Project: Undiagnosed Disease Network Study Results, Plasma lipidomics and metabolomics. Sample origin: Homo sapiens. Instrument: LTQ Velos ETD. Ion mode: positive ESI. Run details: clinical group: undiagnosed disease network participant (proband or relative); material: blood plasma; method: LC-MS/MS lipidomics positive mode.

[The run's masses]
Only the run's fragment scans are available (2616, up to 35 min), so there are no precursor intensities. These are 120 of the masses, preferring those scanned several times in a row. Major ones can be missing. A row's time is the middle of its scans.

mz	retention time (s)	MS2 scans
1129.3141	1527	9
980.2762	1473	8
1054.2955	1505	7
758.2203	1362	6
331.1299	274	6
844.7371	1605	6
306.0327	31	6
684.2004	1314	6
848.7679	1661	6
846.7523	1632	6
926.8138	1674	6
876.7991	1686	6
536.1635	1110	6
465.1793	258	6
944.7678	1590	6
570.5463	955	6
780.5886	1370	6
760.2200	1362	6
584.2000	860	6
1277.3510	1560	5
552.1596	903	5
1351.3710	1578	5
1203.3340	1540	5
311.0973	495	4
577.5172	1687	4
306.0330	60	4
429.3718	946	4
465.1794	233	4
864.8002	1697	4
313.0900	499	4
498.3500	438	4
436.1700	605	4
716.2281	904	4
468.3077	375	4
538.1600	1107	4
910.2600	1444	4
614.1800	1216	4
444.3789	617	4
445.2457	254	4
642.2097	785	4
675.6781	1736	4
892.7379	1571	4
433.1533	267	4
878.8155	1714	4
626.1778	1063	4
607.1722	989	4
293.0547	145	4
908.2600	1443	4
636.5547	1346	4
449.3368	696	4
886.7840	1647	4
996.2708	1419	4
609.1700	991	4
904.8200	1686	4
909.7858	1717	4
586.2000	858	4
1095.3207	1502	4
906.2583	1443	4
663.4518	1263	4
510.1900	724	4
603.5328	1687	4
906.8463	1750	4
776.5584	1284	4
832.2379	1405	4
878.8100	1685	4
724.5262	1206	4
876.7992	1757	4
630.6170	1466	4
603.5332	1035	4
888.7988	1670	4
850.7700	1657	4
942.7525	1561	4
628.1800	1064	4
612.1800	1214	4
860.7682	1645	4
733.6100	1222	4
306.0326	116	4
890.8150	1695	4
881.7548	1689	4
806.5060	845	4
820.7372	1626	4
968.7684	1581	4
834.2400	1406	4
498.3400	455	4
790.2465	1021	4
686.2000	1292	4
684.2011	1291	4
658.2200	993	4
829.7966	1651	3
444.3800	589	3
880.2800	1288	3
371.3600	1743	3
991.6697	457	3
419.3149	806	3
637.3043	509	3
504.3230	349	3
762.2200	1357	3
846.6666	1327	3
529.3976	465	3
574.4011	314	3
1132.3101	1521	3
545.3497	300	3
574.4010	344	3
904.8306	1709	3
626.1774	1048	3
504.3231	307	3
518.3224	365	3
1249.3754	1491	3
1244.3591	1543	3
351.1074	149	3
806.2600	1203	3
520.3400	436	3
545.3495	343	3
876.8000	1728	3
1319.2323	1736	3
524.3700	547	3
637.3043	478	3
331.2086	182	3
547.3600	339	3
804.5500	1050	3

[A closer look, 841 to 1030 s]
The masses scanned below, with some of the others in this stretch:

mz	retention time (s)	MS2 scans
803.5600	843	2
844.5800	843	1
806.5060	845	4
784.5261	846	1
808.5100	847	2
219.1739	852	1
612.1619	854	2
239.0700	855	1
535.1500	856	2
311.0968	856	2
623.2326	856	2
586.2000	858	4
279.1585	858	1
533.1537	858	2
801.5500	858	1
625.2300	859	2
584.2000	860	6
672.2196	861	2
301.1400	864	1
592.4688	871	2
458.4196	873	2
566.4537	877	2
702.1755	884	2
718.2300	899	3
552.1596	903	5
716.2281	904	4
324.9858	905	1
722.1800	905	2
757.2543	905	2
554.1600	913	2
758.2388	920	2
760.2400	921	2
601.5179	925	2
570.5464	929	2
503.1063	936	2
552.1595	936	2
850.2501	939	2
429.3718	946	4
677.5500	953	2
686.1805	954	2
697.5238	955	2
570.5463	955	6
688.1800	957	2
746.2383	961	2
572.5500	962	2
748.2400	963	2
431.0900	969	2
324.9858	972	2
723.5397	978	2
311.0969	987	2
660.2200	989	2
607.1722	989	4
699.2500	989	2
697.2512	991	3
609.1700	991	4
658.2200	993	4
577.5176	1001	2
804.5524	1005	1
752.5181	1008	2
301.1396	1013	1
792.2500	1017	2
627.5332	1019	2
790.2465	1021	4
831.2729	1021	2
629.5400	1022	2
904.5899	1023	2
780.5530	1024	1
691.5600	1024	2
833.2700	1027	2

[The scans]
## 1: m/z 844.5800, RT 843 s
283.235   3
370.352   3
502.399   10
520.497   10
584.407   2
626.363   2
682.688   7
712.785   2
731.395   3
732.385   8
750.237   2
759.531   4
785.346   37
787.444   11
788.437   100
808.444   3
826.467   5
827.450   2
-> Tentative composition C49H83NO8P+. A better scan would help confirm this. Much of the strong signal is not assigned to this ion.

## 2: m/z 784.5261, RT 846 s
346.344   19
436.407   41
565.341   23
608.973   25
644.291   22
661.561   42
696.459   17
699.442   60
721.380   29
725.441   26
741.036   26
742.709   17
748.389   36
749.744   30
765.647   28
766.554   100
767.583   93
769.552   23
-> Tentative composition C48H70N3O6+. This ion alone may not settle the call.

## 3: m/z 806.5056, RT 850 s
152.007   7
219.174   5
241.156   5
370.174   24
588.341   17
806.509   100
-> [M+Na]+ of C48H69N3O6; a weak lead is CC(C)Cc1cc(Cn2c(=O)n(Cc3cc(CC(C)C)c(O)c(C(C)(C)C)c3)c(=O)n(Cc3cc(CC(C)C)c(O)c(C(C)(C)C)c3)c2=O)cc(C(C)(C)C)c1O or something close to it. Estimated probability 0.51. Class: Benzene and substituted derivatives.
Fragment ions:
152.007 = C3H3N3NaO3+
219.174 = C15H23O+
241.156 = C15H22NaO+
370.174 = C18H25N3NaO4+
806.509 = C48H69N3NaO6+ precursor

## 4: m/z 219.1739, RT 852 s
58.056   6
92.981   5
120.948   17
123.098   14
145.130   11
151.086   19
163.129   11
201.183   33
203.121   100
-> Composition C15H23O+; not identified further. A better scan would help confirm this. Much of the strong signal is not assigned to this ion.

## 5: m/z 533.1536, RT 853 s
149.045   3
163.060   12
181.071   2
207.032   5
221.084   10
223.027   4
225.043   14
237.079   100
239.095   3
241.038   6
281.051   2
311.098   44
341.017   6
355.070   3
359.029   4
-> Tentative formulas, best first: C20H29N4O11S+ 0.26. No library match.

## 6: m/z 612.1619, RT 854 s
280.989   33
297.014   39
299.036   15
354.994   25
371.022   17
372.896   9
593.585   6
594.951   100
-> Reads as siloxane background ion. A better scan would help confirm this. Estimated probability 0.93.

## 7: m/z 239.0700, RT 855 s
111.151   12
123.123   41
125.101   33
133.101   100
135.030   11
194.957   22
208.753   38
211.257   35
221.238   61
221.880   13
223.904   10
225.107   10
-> Low-mass fragments fit 135.030 C5H3N4O+. Formula: undetermined. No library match.

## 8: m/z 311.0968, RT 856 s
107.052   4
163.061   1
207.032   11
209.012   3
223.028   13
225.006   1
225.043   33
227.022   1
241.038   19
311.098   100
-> Reads as siloxane background ion. Estimated probability 0.95.

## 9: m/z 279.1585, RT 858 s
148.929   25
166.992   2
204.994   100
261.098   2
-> Composition C16H23O4+; not identified further. A better scan would help confirm this. Much of the strong signal is not assigned to this ion.

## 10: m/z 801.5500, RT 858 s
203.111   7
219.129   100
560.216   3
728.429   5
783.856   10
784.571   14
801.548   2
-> Tentative composition C48H73N4O6+. This ion alone may not settle the call. Much of the strong signal is not assigned to this ion.

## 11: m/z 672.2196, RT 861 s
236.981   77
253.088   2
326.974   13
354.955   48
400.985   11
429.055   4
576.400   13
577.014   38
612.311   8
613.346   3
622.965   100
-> Reads as siloxane background ion. A better scan would help confirm this. Estimated probability 0.93.

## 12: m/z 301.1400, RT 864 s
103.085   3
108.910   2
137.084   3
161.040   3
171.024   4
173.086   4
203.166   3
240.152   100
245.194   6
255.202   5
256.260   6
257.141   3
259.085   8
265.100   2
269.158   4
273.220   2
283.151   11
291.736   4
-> Composition C16H22NaO4+; not identified further. This ion alone may not settle the call.

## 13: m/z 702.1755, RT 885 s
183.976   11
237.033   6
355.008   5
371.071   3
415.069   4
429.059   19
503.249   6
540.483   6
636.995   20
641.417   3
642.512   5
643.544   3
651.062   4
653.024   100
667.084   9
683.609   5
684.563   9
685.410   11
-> Reads as siloxane background ion. A better scan would help confirm this. Estimated probability 0.93.

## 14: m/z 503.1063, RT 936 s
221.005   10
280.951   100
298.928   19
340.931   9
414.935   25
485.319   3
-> Reads as inorganic or metal-containing ion. Estimated probability 0.80.

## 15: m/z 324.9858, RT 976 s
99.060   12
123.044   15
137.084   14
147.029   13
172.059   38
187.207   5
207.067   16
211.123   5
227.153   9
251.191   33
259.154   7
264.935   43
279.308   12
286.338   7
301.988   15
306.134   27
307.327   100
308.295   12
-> Low-mass fragments fit 147.029 C5H7O5+, 123.044 C7H7O2+. Formula: undetermined. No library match.

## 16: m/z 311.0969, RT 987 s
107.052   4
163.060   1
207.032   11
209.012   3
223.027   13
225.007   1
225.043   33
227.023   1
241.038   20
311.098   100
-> Reads as siloxane background ion. Estimated probability 0.95.

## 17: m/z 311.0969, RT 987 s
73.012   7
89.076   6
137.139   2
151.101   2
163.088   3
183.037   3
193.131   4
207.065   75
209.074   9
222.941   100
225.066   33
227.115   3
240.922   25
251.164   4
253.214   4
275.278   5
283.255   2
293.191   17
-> Reads as siloxane background ion. A better scan would help confirm this. Estimated probability 0.93.

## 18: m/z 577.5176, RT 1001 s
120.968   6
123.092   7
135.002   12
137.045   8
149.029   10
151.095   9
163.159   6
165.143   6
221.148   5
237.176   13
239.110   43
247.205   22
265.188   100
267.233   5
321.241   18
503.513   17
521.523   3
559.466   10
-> Composition C37H69O4+; not identified further. A better scan would help confirm this. Much of the strong signal is not assigned to this ion.

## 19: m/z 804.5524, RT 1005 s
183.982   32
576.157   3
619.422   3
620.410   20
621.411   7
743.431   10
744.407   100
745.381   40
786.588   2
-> Tentative composition C46H79NO8P+. Much of the strong signal is not assigned to this ion.

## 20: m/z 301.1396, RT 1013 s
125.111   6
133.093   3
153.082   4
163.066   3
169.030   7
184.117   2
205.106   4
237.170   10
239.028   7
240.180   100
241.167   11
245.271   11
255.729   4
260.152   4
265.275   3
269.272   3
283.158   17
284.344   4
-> Composition C16H22NaO4+; not identified further. This ion alone may not settle the call.

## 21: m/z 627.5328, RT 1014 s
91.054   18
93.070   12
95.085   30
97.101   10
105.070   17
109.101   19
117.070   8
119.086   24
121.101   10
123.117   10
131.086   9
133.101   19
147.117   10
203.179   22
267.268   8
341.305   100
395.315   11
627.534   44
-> Tentative composition C41H71O4+.
Fragment ions:
91.054 = C7H7+
93.070 = C7H9+
95.085 = C7H11+
97.101 = C7H13+
105.070 = C8H9+
109.101 = C8H13+
117.070 = C9H9+
119.086 = C9H11+
121.101 = C9H13+
123.117 = C9H15+
131.086 = C10H11+
133.101 = C10H13+
147.117 = C11H15+
203.179 = C15H23+
267.268 = C18H35O+
341.305 = C21H41O3+
395.315 = C24H43O4+
627.534 = C41H71O4+ precursor

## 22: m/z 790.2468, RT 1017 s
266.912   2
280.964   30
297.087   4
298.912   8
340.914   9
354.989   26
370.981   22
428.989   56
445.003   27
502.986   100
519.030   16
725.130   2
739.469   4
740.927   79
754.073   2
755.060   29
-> Reads as siloxane background ion. A better scan would help confirm this. Estimated probability 0.93.

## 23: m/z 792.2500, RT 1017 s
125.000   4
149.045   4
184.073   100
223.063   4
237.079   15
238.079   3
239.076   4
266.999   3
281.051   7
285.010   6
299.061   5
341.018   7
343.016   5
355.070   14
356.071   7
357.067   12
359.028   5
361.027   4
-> Reads as siloxane background ion. A better scan would help confirm this. Estimated probability 0.93.

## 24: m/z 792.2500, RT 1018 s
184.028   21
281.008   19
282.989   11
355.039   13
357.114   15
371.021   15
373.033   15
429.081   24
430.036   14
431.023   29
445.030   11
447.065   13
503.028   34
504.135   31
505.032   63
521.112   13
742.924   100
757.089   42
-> Reads as siloxane background ion. A better scan would help confirm this. Estimated probability 0.93.

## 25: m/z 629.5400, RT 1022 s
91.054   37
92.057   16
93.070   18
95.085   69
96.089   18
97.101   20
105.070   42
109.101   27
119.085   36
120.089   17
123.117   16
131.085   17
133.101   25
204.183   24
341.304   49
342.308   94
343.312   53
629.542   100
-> Tentative composition C41H71O4+. Estimated probability 0.87. Class: Glycerolipids. The selected precursor is its M+2 isotope peak.

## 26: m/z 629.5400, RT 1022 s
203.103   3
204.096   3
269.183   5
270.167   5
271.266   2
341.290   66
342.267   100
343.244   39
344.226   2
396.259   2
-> Tentative composition C41H71O4+. The selected precursor is its M+2 isotope peak.

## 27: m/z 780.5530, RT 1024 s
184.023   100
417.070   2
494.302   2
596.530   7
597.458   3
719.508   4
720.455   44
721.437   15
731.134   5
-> Tentative composition C44H79NO8P+.

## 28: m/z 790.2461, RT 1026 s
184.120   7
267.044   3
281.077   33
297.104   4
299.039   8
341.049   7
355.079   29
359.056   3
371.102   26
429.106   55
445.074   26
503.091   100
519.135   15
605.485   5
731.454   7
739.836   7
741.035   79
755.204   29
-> Reads as siloxane background ion. A better scan would help confirm this. Estimated probability 0.93.

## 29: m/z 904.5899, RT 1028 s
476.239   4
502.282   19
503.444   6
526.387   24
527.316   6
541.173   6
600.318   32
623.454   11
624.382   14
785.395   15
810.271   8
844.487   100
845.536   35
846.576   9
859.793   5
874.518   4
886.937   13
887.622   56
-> Tentative composition C47H87NO13P+. A better scan would help confirm this.

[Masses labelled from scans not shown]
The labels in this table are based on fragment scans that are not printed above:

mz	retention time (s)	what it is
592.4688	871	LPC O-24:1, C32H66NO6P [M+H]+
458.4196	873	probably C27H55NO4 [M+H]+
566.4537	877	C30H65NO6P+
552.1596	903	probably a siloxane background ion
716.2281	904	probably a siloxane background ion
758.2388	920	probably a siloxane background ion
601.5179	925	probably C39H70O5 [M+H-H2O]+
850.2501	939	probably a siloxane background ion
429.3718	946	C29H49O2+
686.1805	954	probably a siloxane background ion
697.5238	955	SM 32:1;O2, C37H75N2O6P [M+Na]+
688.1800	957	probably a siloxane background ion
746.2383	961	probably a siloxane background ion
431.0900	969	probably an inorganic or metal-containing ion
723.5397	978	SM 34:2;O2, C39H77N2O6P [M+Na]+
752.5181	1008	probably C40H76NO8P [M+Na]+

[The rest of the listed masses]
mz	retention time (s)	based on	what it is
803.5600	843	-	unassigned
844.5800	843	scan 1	tentatively C49H83NO8P+ (the spectrum may be mixed)
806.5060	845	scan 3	tentatively CC(C)Cc1cc(Cn2c(=O)n(Cc3cc(CC(C)C)c(O)c(C(C)(C)C)c3)c(=O)n(Cc3cc(CC(C)C)c(O)c(C(C)(C)C)c3)c2=O)cc(C(C)(C)C)c1O or an isomer, C48H69N3O6 [M+Na]+, usually a lab contaminant
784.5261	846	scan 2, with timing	probably [M+H]+ of the molecule that gives 806.5060 (C48H69N3O6), usually a lab contaminant
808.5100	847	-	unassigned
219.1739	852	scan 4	probably C15H23O+ (the spectrum may be mixed)
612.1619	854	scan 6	probably a siloxane background ion
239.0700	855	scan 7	unassigned
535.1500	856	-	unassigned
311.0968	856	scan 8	probably a siloxane background ion
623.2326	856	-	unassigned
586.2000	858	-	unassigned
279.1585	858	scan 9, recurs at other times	probably C16H23O4+ (the spectrum may be mixed) (perhaps background, or a peak's tail)
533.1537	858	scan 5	unassigned
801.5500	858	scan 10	tentatively C48H73N4O6+ (the spectrum may be mixed)
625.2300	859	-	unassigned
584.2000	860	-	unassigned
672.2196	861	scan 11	probably a siloxane background ion
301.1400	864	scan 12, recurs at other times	probably C16H22NaO4+ (perhaps background, or a peak's tail)
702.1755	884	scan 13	probably a siloxane background ion
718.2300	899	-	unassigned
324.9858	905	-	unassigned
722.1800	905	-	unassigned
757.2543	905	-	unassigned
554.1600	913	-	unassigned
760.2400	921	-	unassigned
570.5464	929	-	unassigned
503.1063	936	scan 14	probably an inorganic or metal-containing ion
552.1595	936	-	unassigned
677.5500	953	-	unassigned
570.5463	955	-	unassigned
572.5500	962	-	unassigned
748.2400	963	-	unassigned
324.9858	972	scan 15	unassigned
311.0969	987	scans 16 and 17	probably a siloxane background ion
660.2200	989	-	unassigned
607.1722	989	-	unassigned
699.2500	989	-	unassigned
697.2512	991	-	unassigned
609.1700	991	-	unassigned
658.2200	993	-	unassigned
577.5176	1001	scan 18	probably C37H69O4+ (the spectrum may be mixed)
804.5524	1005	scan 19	tentatively C46H79NO8P+ (the spectrum may be mixed)
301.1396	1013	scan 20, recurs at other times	probably C16H22NaO4+ (perhaps background, or a peak's tail)
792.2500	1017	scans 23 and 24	probably a siloxane background ion
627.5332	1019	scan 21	tentatively C41H71O4+
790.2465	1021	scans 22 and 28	probably a siloxane background ion
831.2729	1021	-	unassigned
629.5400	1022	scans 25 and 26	perhaps an isotope peak of C41H71O4+
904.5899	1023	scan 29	tentatively C47H87NO13P+
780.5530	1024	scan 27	tentatively C44H79NO8P+
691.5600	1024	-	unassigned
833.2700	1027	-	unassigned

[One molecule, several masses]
- At 845 s, 2 masses probably come from one molecule, tentatively CC(C)Cc1cc(Cn2c(=O)n(Cc3cc(CC(C)C)c(O)c(C(C)(C)C)c3)c(=O)n(Cc3cc(CC(C)C)c(O)c(C(C)(C)C)c3)c2=O)cc(C(C)(C)C)c1O or an isomer (C48H69N3O6), usually a lab contaminant: 806.5060 [M+Na]+ and 784.5261 [M+H]+.